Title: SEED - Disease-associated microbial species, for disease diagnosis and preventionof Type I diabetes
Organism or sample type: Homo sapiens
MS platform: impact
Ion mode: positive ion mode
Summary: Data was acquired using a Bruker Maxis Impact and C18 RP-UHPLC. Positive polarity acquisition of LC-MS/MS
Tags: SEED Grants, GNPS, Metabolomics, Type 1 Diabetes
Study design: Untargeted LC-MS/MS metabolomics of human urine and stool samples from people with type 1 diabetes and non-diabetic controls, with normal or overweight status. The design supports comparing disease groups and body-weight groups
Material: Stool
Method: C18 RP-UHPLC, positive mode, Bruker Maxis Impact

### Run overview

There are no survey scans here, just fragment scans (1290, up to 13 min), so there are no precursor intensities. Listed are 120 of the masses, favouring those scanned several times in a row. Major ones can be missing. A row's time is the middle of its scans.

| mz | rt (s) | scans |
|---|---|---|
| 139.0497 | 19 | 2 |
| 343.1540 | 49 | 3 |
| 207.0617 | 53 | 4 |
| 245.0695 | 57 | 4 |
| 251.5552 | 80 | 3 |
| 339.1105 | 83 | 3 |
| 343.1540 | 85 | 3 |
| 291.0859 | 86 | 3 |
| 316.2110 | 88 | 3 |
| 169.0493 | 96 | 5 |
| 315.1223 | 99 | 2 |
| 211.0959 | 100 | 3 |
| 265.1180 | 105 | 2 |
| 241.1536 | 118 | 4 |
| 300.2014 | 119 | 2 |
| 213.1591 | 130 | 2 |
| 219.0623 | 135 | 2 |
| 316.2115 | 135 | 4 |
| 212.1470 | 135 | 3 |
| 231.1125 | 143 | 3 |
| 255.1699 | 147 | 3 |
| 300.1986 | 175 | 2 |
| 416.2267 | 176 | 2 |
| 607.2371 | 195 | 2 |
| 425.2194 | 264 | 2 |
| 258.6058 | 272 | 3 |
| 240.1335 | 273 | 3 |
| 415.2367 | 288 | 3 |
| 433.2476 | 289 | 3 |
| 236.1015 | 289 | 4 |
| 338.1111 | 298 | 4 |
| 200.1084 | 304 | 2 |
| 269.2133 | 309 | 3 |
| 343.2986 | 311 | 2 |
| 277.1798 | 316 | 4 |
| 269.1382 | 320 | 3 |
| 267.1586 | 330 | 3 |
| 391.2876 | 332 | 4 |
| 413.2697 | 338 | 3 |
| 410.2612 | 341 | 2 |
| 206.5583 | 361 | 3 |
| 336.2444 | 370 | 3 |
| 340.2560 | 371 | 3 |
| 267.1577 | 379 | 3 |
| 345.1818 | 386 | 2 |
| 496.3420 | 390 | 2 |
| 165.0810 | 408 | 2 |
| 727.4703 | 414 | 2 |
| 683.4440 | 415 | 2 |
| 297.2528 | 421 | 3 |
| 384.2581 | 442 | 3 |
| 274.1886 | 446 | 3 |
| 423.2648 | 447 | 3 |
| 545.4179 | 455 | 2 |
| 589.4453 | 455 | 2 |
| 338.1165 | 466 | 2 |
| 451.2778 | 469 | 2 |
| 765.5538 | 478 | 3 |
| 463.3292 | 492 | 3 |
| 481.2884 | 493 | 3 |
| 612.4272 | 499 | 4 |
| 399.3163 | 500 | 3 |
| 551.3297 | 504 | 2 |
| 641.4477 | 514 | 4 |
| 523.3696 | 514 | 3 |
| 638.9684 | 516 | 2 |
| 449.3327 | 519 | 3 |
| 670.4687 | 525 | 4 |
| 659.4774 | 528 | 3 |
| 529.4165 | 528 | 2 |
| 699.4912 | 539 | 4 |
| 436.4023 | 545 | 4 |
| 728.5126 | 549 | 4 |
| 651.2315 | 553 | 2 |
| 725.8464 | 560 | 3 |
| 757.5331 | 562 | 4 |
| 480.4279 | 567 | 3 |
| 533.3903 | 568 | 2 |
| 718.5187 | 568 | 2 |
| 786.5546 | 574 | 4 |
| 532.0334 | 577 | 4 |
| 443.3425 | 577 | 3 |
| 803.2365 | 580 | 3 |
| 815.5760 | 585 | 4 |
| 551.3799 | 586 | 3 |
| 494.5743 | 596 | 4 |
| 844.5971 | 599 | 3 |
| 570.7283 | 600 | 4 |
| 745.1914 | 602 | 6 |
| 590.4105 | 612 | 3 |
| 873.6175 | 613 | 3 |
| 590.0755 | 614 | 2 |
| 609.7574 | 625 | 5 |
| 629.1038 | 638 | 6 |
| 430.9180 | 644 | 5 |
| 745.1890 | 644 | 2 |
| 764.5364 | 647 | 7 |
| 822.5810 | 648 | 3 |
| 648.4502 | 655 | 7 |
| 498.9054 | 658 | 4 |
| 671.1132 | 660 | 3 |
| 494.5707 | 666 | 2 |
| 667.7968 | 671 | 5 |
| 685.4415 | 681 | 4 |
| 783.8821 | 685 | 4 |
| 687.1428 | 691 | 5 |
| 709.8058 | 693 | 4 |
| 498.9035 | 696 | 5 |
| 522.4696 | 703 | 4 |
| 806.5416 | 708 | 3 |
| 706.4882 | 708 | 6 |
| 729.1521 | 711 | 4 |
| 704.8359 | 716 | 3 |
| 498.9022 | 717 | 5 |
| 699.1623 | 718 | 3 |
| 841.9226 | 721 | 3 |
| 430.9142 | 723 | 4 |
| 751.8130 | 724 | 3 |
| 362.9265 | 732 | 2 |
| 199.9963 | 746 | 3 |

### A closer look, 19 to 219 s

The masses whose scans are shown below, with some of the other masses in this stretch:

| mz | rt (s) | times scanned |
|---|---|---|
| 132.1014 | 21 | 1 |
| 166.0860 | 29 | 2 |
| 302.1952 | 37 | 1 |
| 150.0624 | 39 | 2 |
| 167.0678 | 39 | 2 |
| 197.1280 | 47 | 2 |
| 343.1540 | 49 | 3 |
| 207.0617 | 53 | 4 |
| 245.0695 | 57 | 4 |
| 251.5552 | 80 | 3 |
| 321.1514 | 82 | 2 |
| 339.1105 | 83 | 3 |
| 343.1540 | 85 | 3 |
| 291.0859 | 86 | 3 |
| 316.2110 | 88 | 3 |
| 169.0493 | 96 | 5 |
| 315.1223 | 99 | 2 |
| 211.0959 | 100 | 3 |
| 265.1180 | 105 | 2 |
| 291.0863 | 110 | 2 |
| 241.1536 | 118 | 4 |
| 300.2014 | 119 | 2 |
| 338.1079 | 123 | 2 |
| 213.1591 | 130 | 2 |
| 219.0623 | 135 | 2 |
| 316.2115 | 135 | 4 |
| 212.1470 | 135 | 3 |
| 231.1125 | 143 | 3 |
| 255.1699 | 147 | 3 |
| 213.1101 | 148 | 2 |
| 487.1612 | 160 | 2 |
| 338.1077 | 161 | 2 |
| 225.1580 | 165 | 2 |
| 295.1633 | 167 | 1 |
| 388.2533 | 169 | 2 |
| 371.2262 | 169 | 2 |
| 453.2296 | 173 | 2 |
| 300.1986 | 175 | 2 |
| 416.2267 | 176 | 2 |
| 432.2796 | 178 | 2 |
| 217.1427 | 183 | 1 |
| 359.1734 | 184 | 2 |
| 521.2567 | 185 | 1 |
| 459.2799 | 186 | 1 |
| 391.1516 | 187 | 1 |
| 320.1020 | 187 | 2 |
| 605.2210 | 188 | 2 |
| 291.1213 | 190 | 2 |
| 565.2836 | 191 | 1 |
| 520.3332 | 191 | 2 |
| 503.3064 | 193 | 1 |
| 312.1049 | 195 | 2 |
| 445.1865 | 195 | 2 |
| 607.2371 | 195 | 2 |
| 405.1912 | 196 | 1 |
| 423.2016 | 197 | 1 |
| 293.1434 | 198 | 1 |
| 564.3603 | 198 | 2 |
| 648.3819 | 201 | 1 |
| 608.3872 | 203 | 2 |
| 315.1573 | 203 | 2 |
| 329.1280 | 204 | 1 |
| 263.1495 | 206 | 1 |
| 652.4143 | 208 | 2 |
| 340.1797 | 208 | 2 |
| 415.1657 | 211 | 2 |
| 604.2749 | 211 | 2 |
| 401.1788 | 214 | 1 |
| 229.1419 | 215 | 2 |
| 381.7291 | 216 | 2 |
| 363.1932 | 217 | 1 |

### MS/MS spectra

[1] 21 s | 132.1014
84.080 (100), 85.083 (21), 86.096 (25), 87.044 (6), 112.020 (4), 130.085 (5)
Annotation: C6H14NO2+; most likely C6H13NO2 as [M+H]+. No structure assigned.
Possible structures for C6H13NO2 [M+H]+ (probability): 0.09 N-Methylvaline, CNC(C(=O)O)C(C)C | 0.08 Leucine, CC(C)CC(N)C(=O)O | 0.83 not listed
Peaks: m/z 87.044 C4H7O2+ (loss of C2H7N) | m/z 86.096 C5H12N+ (loss of CH2O2) | m/z 84.080 C5H10N+ (loss of CH4O2)

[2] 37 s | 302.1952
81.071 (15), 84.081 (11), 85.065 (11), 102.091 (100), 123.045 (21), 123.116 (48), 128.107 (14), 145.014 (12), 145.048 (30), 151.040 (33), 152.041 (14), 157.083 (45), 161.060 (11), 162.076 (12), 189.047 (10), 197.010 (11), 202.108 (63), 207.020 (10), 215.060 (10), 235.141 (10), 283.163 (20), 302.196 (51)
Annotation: Ion formula probably C15H28NO5+.
Peaks: m/z 302.196 precursor | m/z 202.108 C9H16NO4+ | m/z 162.076 C6H12NO4+ | m/z 161.060 C10H9O2+ | m/z 151.040 C8H7O3+ | m/z 145.048 C6H9O4+ | m/z 145.014 C5H5O5+ | m/z 128.107 C7H14NO+ | m/z 123.116 C9H15+ | m/z 123.045 C7H7O2+ | m/z 102.091 C5H12NO+ | m/z 85.065 C5H9O+ | m/z 84.081 C5H10N+ | m/z 81.071 C6H9+

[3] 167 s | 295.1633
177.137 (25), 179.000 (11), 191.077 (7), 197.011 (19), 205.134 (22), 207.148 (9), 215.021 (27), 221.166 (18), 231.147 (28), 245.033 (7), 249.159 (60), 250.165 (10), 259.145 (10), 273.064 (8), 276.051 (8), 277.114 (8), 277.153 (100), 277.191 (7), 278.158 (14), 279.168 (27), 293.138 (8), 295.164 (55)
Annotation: Ion formula probably C15H23N2O4+.
Peaks: m/z 295.164 precursor | m/z 277.153 C15H21N2O3+ (loss of H2O) | m/z 259.145 C15H19N2O2+ (loss of 2 H2O) | m/z 249.159 C14H21N2O2+ (loss of CH2O2) | m/z 231.147 C14H19N2O+ (loss of CH2O2 + H2O) | m/z 221.166 C13H21N2O+ (loss of C2H2O3) | m/z 207.148 C12H19N2O+ (loss of C3H4O3) | m/z 205.134 C12H17N2O+ (loss of C3H6O3) | m/z 177.137 C11H17N2+

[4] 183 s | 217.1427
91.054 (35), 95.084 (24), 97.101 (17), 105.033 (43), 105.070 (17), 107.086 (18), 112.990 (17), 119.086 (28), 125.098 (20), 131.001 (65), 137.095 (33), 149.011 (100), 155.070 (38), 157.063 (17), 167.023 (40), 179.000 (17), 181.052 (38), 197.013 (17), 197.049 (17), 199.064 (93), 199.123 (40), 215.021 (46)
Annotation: Ion formula probably C11H21O4+. Much of the strong signal is not assigned to this ion.

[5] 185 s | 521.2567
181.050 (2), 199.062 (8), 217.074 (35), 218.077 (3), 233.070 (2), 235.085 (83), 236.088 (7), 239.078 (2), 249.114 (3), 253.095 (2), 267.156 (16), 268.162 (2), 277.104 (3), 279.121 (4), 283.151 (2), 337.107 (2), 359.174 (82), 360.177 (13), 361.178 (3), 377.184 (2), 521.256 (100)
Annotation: Ion formula probably C22H42NaO12+. Another ion of the same compound would help confirm this. Much of the strong signal is not assigned to this ion.

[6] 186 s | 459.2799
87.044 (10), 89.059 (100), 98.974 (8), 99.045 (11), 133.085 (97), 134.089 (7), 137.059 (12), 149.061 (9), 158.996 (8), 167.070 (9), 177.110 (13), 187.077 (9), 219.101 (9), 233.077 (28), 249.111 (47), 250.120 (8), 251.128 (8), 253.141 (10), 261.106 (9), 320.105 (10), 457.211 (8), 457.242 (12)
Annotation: [M+H]+ of C20H42O11, probably decaethylene glycol, OCCOCCOCCOCCOCCOCCOCCOCCOCCOCCO. Class: Organooxygen compounds.
Possible structures for C20H42O11 [M+H]+ (probability): 0.79 decaethylene glycol, OCCOCCOCCOCCOCCOCCOCCOCCOCCOCCO | 0.21 not listed
Peaks: m/z 251.128 C14H19O4+ | m/z 249.111 C14H17O4+ | m/z 219.101 C13H15O3+ | m/z 177.110 C8H17O4+ (*CCOCCOCCOCCO) | m/z 167.070 C9H11O3+ | m/z 149.061 C9H9O2+ | m/z 137.059 C8H9O2+ | m/z 133.085 C6H13O3+ (*CCOCCOCCO) | m/z 99.045 C5H7O2+ | m/z 89.059 C4H9O2+ (*CCOCCO) | m/z 87.044 C4H7O2+

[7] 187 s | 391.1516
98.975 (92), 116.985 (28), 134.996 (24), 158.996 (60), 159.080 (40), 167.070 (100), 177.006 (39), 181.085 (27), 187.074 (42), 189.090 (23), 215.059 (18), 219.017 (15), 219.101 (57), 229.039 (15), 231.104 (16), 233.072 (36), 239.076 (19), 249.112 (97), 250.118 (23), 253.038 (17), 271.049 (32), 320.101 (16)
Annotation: Reads as calcium adduct ion (CaC15H29NO8+).

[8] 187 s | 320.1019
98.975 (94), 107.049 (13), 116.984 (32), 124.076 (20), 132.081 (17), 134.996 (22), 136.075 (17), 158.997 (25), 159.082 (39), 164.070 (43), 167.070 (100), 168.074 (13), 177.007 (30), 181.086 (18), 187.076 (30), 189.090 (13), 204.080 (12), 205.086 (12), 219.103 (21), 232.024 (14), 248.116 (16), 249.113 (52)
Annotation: Reads as calcium adduct ion (CaC14H20N2O4+).

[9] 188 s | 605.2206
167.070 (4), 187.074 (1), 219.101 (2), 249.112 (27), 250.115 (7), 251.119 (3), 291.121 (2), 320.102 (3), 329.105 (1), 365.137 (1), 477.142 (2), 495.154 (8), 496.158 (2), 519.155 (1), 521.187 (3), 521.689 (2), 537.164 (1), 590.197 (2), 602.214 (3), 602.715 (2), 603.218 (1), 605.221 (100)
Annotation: Likely Lyoniresinol 9'-glucoside, COc1cc(C2c3c(cc(OC)c(O)c3OC)CC(CO)C2COC2OC(CO)C(O)C(O)C2O)cc(OC)c1O or a close isomer (C28H38O13, [M+Na]+).
Possible structures for C28H38O13 [M+Na]+ (probability): 0.46 Lyoniresinol 9'-glucoside, COc1cc(C2c3c(cc(OC)c(O)c3OC)CC(CO)C2COC2OC(CO)C(O)C(O)C2O)cc(OC)c1O | 0.12 Lyoniresinol 9-glucoside, COc1cc(C2c3c(cc(OC)c(O)c3OC)CC(COC3OC(CO)C(O)C(O)C3O)C2CO)cc(OC)c1O | 0.10 COc1cc(C2c3c(cc(OC)c(OC)c3O)CC(CO)C2COC2OC(CO)C(O)C(O)C2O)cc(OC)c1O | 0.07 COc1cc(C2c3cc(OC)c(OC4OC(CO)C(O)C(O)C4O)c(OC)c3CC(CO)C2CO)cc(OC)c1O | 0.07 COc1cc(C2c3cc(OC)c(O)c(OC)c3CC(CO)C2COC2OC(CO)C(O)C(O)C2O)cc(OC)c1O | 0.18 not listed
Peaks: m/z 495.154 C23H27O12+ | m/z 477.142 C23H25O11+

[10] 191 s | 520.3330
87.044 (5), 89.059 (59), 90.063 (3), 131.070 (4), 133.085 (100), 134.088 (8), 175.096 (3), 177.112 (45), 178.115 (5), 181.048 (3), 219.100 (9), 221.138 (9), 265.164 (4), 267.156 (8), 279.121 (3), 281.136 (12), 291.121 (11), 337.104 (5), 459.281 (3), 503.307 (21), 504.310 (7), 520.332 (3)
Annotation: [M+NH4]+ of C22H46O12, probably undecaethylene glycol, OCCOCCOCCOCCOCCOCCOCCOCCOCCOCCOCCO. Class: Organooxygen compounds.
Possible structures for C22H46O12 [M+NH4]+ (probability): 0.83 undecaethylene glycol, OCCOCCOCCOCCOCCOCCOCCOCCOCCOCCOCCO | 0.17 not listed
Peaks: m/z 520.332 precursor | m/z 503.307 C22H47O12+ (loss of NH3) | m/z 281.136 C15H21O5+ | m/z 267.156 C15H23O4+ | m/z 221.138 C10H21O5+ (*CCOCCOCCOCCOCCO) | m/z 219.100 C13H15O3+ | m/z 177.112 C8H17O4+ (*CCOCCOCCOCCO) | m/z 133.085 C6H13O3+ (*CCOCCOCCO) | m/z 89.059 C4H9O2+ (*CCOCCO) | m/z 87.044 C4H7O2+

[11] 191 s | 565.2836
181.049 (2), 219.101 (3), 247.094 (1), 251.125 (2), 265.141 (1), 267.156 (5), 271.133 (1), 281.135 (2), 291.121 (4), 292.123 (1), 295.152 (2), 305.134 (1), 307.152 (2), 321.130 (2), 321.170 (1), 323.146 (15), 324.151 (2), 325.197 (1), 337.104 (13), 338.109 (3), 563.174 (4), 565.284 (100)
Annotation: The ion is C24H46NaO13+. Another ion of the same compound would help confirm this.

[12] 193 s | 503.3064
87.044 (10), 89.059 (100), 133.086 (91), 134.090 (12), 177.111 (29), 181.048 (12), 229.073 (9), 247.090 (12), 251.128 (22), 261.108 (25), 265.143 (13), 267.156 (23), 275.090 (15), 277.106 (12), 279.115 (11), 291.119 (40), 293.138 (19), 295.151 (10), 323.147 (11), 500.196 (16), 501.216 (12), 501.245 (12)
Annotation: Elutes with scan 10, and the two masses fit one molecule, C22H46O12, as [M+NH4]+ there and [M+H]+ here. [M+H]+ of C22H46O12, probably undecaethylene glycol, OCCOCCOCCOCCOCCOCCOCCOCCOCCOCCOCCO. Class: Organooxygen compounds.
Possible structures for C22H46O12 [M+H]+ (probability): 0.86 undecaethylene glycol, OCCOCCOCCOCCOCCOCCOCCOCCOCCOCCOCCO | 0.14 not listed
Peaks: m/z 267.156 C15H23O4+ | m/z 265.143 C15H21O4+ | m/z 251.128 C14H19O4+ | m/z 181.048 C9H9O4+ | m/z 177.111 C8H17O4+ (*CCOCCOCCOCCO) | m/z 133.086 C6H13O3+ (*CCOCCOCCO) | m/z 89.059 C4H9O2+ (*CCOCCO) | m/z 87.044 C4H7O2+

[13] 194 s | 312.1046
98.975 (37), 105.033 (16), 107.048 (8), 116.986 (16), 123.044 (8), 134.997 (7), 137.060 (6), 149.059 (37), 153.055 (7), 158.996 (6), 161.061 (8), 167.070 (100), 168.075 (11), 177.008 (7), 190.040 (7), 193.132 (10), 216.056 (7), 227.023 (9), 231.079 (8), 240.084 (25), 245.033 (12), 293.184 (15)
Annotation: Reads as calcium adduct ion (CaC17H20O3+).

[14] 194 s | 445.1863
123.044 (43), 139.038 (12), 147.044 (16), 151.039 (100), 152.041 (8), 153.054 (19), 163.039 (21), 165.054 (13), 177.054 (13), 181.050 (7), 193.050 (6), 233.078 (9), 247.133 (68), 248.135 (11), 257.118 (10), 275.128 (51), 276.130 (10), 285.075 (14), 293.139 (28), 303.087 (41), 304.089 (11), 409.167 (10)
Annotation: The ion is C24H29O8+. This scan alone may not settle the call.
Peaks: m/z 409.167 C24H25O6+ (loss of 2 H2O) | m/z 303.087 C16H15O6+ | m/z 293.139 C16H21O5+ | m/z 285.075 C16H13O5+ | m/z 275.128 C16H19O4+ | m/z 257.118 C16H17O3+ | m/z 247.133 C15H19O3+ | m/z 233.078 C13H13O4+ | m/z 193.050 C10H9O4+ | m/z 181.050 C9H9O4+ | m/z 177.054 C10H9O3+ | m/z 165.054 C9H9O3+ | m/z 163.039 C9H7O3+ | m/z 153.054 C8H9O3+ | m/z 151.039 C8H7O3+ | m/z 147.044 C9H7O2+ | m/z 139.038 C7H7O3+ | m/z 123.044 C7H7O2+

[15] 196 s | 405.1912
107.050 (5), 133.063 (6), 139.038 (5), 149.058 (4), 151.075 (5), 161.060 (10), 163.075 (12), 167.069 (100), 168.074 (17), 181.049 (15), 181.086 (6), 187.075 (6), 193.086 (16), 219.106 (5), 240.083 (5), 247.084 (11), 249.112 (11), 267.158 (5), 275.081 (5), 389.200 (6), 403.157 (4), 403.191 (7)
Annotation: C22H29O7+; most likely C22H28O7 as [M+H]+. No structure assigned.
Possible structures (probability): 0.08 COc1cc(CC2COCC2Cc2cc(OC)c(O)c(OC)c2)cc(OC)c1O as [M+H]+ (in silico) | 0.05 5,5'-Dimethoxysecoisolariciresinol, COc1cc(CC(CO)C(CO)Cc2cc(OC)c(O)c(OC)c2)cc(OC)c1O as [M+H-H2O]+ | 0.05 Fragransin B2, COc1cc(C2OC(c3cc(OC)c(O)c(OC)c3)C(C)C2C)cc(OC)c1O as [M+H]+ | 0.82 not listed
Peaks: m/z 267.158 C15H23O4+ | m/z 249.112 C14H17O4+ | m/z 193.086 C11H13O3+ | m/z 187.075 C12H11O2+ | m/z 181.086 C10H13O3+ | m/z 181.049 C9H9O4+ | m/z 167.069 C9H11O3+ | m/z 163.075 C10H11O2+ | m/z 161.060 C10H9O2+ | m/z 151.075 C9H11O2+ | m/z 149.058 C9H9O2+ | m/z 139.038 C7H7O3+ | m/z 107.050 C7H7O+

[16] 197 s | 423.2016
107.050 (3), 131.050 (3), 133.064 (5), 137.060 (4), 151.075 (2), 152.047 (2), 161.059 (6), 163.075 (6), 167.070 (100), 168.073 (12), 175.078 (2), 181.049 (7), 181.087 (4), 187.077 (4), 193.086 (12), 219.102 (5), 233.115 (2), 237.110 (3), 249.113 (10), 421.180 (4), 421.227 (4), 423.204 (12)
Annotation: [M+H]+ of C22H30O8; best candidate, uncertain: 5,5'-Dimethoxysecoisolariciresinol, COc1cc(CC(CO)C(CO)Cc2cc(OC)c(O)c(OC)c2)cc(OC)c1O. Class: Dibenzylbutane lignans.
Possible structures for C22H30O8 [M+H]+ (probability): 0.62 5,5'-Dimethoxysecoisolariciresinol, COc1cc(CC(CO)C(CO)Cc2cc(OC)c(O)c(OC)c2)cc(OC)c1O | 0.38 not listed
Peaks: m/z 423.204 precursor | m/z 249.113 C14H17O4+ | m/z 219.102 C13H15O3+ | m/z 193.086 C11H13O3+ | m/z 181.049 C9H9O4+ | m/z 167.070 C9H11O3+ | m/z 163.075 C10H11O2+ | m/z 161.059 C10H9O2+ | m/z 133.064 C9H9O+

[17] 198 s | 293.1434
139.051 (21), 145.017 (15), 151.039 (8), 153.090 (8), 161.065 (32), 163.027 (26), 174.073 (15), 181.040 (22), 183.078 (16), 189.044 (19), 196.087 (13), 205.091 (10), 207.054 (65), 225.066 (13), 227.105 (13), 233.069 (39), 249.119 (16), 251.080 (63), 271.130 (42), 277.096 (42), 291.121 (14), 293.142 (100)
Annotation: Reads as calcium adduct ion (CaC15H25O3+).

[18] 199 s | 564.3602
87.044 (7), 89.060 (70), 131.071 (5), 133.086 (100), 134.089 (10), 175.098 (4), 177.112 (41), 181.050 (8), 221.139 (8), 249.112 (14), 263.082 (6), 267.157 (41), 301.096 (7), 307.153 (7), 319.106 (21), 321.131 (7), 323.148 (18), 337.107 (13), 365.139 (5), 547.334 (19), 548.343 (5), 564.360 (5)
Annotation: [M+NH4]+ of C24H50O13, probably dodecaethylene glycol, OCCOCCOCCOCCOCCOCCOCCOCCOCCOCCOCCOCCO. Class: Organooxygen compounds.
Possible structures for C24H50O13 [M+NH4]+ (probability): 0.75 dodecaethylene glycol, OCCOCCOCCOCCOCCOCCOCCOCCOCCOCCOCCOCCO | 0.25 not listed
Peaks: m/z 564.360 precursor | m/z 547.334 C24H51O13+ (loss of NH3) | m/z 307.153 C17H23O5+ | m/z 267.157 C15H23O4+ | m/z 249.112 C14H17O4+ | m/z 221.139 C10H21O5+ (*CCOCCOCCOCCOCCO) | m/z 181.050 C9H9O4+ | m/z 177.112 C8H17O4+ (*CCOCCOCCOCCO) | m/z 175.098 C8H15O4+ | m/z 133.086 C6H13O3+ (*CCOCCOCCO) | m/z 131.071 C6H11O3+ | m/z 89.060 C4H9O2+ (*CCOCCO) | m/z 87.044 C4H7O2+

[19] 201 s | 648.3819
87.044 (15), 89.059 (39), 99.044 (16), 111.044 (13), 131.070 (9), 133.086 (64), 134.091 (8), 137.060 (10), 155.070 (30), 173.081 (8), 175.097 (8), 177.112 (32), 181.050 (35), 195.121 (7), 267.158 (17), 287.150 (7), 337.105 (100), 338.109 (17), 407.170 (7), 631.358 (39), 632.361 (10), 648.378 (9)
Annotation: C28H58NO15+; most likely C28H54O15 as [M+NH4]+. No structure assigned.
Possible structures for C28H54O15 [M+NH4]+ (probability): 0.04 O=C(O)CCCCC(=O)OCCOCCOCCOCCOCCOCCOCCOCCOCCOCCOCCO | 0.03 OCCOCCOCCOCCOCCOCCOC1COC2C(OCCOCCOCCOCCOCCO)COC12 (in silico) | 0.03 O=C(CCCCC(=O)OCCOCCOCCOCCOCCOCCO)OCCOCCOCCOCCOCCO (in silico) | 0.90 not listed
Peaks: m/z 648.378 precursor | m/z 631.358 C28H55O15+ (loss of NH3) | m/z 337.105 C20H17O5+ | m/z 287.150 C14H23O6+ | m/z 267.158 C15H23O4+ | m/z 195.121 C8H19O5+ | m/z 181.050 C9H9O4+ | m/z 177.112 C8H17O4+ | m/z 175.097 C8H15O4+ | m/z 173.081 C8H13O4+ | m/z 155.070 C8H11O3+ | m/z 137.060 C8H9O2+ | m/z 133.086 C6H13O3+ | m/z 131.070 C6H11O3+ | m/z 111.044 C6H7O2+ | m/z 99.044 C5H7O2+ | m/z 89.059 C4H9O2+ | m/z 87.044 C4H7O2+

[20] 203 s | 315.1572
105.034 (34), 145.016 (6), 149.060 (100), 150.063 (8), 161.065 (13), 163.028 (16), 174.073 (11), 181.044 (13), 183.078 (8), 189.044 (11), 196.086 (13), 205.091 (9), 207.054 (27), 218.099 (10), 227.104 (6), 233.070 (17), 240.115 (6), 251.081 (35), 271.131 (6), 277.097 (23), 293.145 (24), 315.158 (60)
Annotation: Ion formula probably C19H23O4+.

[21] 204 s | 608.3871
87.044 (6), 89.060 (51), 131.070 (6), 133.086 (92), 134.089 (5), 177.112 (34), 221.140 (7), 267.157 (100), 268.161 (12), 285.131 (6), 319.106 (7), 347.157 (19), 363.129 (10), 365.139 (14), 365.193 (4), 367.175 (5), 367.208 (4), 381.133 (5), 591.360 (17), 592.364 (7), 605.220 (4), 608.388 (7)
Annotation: [M+NH4]+ of C26H54O14; best candidate, uncertain: HO-PEG13-OH, OCCOCCOCCOCCOCCOCCOCCOCCOCCOCCOCCOCCOCCO. Class: Organooxygen compounds.
Possible structures for C26H54O14 [M+NH4]+ (probability): 0.60 HO-PEG13-OH, OCCOCCOCCOCCOCCOCCOCCOCCOCCOCCOCCOCCOCCO | 0.40 not listed
Peaks: m/z 608.388 precursor | m/z 591.360 C26H55O14+ (loss of NH3) | m/z 347.157 C12H27O11+ | m/z 285.131 C14H21O6+ | m/z 267.157 C15H23O4+ | m/z 177.112 C8H17O4+ | m/z 133.086 C6H13O3+ | m/z 131.070 C6H11O3+ | m/z 89.060 C4H9O2+ | m/z 87.044 C4H7O2+

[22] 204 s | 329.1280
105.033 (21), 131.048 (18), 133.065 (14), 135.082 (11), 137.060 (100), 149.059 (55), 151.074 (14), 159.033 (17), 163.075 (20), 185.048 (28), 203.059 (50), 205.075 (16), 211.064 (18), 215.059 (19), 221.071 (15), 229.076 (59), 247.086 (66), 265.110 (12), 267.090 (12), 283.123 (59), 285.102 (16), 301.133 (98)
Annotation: Likely metal adduct ion. This scan alone may not settle the call.

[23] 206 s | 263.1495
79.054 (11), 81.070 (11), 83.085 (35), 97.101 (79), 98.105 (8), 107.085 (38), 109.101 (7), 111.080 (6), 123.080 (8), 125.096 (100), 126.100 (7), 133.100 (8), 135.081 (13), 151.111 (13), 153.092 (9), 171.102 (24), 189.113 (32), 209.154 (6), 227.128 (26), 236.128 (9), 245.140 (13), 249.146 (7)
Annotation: Likely the lipid MG 9:1;O2 (C12H22O6, [M+H]+).
Peaks: m/z 245.140 C12H21O5+ (loss of H2O) | m/z 227.128 C12H19O4+ (loss of 2 H2O) | m/z 189.113 C9H17O4+ (loss of C3H6O2) | m/z 171.102 C9H15O3+ (loss of C3H8O3) | m/z 153.092 C9H13O2+ | m/z 151.111 C10H15O+ | m/z 135.081 C9H11O+ | m/z 133.100 C10H13+ | m/z 125.096 C8H13O+ | m/z 123.080 C8H11O+ | m/z 111.080 C7H11O+ | m/z 109.101 C8H13+ | m/z 107.085 C8H11+ | m/z 97.101 C7H13+ | m/z 83.085 C6H11+ | m/z 81.070 C6H9+ | m/z 79.054 C6H7+

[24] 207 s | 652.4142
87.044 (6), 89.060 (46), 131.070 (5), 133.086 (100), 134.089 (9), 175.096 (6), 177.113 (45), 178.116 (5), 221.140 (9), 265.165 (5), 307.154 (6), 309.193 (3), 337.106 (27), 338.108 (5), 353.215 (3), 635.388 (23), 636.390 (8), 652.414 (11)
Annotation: [M+NH4]+ of C28H58O15, probably HO-PEG14-OH, OCCOCCOCCOCCOCCOCCOCCOCCOCCOCCOCCOCCOCCOCCO. Class: Organooxygen compounds.
Possible structures for C28H58O15 [M+NH4]+ (probability): 0.85 HO-PEG14-OH, OCCOCCOCCOCCOCCOCCOCCOCCOCCOCCOCCOCCOCCOCCO | 0.15 not listed
Peaks: m/z 652.414 precursor | m/z 635.388 C28H59O15+ (loss of NH3) | m/z 307.154 C17H23O5+ | m/z 265.165 C12H25O6+ (*CCOCCOCCOCCOCCOCCO) | m/z 221.140 C10H21O5+ (*CCOCCOCCOCCOCCO) | m/z 177.113 C8H17O4+ (*CCOCCOCCOCCO) | m/z 175.096 C8H15O4+ | m/z 133.086 C6H13O3+ (*CCOCCOCCO) | m/z 131.070 C6H11O3+ | m/z 89.060 C4H9O2+ (*CCOCCO) | m/z 87.044 C4H7O2+

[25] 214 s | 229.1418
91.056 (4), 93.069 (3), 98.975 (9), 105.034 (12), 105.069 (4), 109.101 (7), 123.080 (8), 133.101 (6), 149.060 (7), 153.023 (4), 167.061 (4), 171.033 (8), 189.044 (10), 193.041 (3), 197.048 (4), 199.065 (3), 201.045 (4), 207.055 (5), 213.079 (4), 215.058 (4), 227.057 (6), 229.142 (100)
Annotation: Ion formula probably C12H21O4+. This scan alone may not settle the call.

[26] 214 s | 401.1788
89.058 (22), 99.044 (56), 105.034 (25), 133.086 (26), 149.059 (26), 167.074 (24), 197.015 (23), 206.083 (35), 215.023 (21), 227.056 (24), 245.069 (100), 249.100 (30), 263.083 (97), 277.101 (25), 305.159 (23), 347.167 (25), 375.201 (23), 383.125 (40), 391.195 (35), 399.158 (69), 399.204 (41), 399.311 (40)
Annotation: The ion is C17H30NaO9+. This scan alone may not settle the call. Much of the strong signal is not assigned to this ion.

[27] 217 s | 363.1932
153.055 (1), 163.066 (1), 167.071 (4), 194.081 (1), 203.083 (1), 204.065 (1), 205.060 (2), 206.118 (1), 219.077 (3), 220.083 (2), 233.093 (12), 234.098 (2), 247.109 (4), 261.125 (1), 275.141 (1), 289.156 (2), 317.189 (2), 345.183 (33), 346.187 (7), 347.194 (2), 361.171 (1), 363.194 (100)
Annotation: Ion formula probably C19H27N2O5+.
Peaks: m/z 363.194 precursor | m/z 345.183 C19H25N2O4+ (loss of H2O) | m/z 289.156 C16H21N2O3+ (loss of C3H6O2) | m/z 219.077 C11H11N2O3+ | m/z 205.060 C10H9N2O3+ | m/z 167.071 C9H11O3+ | m/z 153.055 C8H9O3+

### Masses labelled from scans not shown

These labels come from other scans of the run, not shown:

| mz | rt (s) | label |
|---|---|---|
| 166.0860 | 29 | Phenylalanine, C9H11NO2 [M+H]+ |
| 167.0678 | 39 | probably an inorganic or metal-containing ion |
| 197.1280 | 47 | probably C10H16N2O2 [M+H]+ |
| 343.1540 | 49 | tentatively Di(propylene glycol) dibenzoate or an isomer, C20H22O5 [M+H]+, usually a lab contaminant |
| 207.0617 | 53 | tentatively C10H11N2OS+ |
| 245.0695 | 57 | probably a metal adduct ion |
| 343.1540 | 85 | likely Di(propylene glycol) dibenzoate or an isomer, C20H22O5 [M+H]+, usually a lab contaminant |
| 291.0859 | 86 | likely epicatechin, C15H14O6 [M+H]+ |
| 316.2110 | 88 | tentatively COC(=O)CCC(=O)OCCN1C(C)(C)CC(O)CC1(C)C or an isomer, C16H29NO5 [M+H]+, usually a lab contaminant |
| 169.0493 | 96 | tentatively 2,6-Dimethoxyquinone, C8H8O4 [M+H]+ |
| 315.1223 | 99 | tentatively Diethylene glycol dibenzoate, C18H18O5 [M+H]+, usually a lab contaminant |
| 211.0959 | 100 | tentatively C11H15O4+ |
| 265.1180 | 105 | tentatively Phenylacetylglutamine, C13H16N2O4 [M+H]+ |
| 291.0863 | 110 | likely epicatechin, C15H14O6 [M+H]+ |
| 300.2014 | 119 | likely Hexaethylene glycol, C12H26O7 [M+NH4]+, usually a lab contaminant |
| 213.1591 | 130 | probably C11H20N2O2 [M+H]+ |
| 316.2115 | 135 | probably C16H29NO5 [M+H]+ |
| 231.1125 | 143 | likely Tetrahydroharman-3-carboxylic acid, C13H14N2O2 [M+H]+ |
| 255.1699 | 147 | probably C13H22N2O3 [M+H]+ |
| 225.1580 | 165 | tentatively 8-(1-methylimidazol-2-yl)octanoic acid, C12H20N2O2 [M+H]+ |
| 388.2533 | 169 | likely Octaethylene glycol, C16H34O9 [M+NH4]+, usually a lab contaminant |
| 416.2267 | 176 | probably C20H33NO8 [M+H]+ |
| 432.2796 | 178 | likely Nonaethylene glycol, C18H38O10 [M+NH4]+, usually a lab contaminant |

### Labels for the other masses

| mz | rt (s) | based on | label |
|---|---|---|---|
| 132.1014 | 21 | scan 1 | probably C6H13NO2 [M+H]+ |
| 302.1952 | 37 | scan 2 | tentatively C15H28NO5+ |
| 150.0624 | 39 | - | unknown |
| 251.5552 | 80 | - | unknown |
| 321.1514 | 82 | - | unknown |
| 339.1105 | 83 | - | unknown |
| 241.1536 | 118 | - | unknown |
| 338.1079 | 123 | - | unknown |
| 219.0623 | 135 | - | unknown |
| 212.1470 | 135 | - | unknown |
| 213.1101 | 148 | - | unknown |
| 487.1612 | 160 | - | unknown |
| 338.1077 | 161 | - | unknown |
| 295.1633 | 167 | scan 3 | tentatively C15H23N2O4+ |
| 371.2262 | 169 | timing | probably [M+H]+ of the molecule that gives 388.2533 (likely Octaethylene glycol), usually a lab contaminant |
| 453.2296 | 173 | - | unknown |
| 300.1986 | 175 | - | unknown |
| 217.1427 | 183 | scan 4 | tentatively C11H21O4+ (the spectrum may be mixed) |
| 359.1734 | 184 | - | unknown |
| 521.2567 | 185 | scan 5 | tentatively C22H42NaO12+ (the spectrum may be mixed) |
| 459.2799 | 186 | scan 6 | likely decaethylene glycol, C20H42O11 [M+H]+, usually a lab contaminant |
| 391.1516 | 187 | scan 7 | probably a calcium adduct ion |
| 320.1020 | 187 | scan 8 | probably a calcium adduct ion |
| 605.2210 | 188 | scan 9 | likely Lyoniresinol 9'-glucoside or an isomer, C28H38O13 [M+Na]+ |
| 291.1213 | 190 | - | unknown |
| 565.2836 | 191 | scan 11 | probably C24H46NaO13+ |
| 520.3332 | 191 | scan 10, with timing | probably [M+NH4]+ of the molecule that gives 503.3064 (likely undecaethylene glycol), usually a lab contaminant |
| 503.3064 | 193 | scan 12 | likely undecaethylene glycol, C22H46O12 [M+H]+, usually a lab contaminant |
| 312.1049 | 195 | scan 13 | probably a calcium adduct ion |
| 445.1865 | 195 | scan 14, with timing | probably C24H29O8+, though it may just be [M+Na]+ of the molecule that gives 423.2016 (tentatively 5,5'-Dimethoxysecoisolariciresinol) |
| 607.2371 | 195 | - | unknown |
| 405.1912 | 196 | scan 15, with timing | probably [M+H-H2O]+ of the molecule that gives 423.2016 (tentatively 5,5'-Dimethoxysecoisolariciresinol) |
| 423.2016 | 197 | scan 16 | tentatively 5,5'-Dimethoxysecoisolariciresinol, C22H30O8 [M+H]+ |
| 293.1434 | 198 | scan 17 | probably a calcium adduct ion |
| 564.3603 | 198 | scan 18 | likely dodecaethylene glycol, C24H50O13 [M+NH4]+, usually a lab contaminant |
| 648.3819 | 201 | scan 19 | probably C28H54O15 [M+NH4]+ |
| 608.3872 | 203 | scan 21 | tentatively HO-PEG13-OH, C26H54O14 [M+NH4]+, usually a lab contaminant |
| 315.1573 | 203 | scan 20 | tentatively C19H23O4+ |
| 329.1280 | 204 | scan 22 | probably a metal adduct ion |
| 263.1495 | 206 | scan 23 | likely MG 9:1;O2, C12H22O6 [M+H]+ |
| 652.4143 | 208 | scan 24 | likely HO-PEG14-OH, C28H58O15 [M+NH4]+, usually a lab contaminant |
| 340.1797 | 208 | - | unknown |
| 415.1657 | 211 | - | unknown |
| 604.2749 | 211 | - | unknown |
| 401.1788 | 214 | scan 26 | probably C17H30NaO9+ (the spectrum may be mixed) |
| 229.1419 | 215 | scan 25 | tentatively C12H21O4+ |
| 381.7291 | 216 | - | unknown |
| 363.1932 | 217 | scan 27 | tentatively C19H27N2O5+ |

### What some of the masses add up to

- At 169 s, 2 masses probably come from one molecule, likely Octaethylene glycol (C16H34O9), usually a lab contaminant: 388.2533 [M+NH4]+ and 371.2262 [M+H]+.
- At 193 s, 2 masses probably come from one molecule, likely undecaethylene glycol (C22H46O12), usually a lab contaminant: 503.3064 [M+H]+ and 520.3332 [M+NH4]+.
- At 197 s, 2 masses probably come from one molecule, tentatively 5,5'-Dimethoxysecoisolariciresinol (C22H30O8): 423.2016 [M+H]+ and 405.1912 [M+H-H2O]+.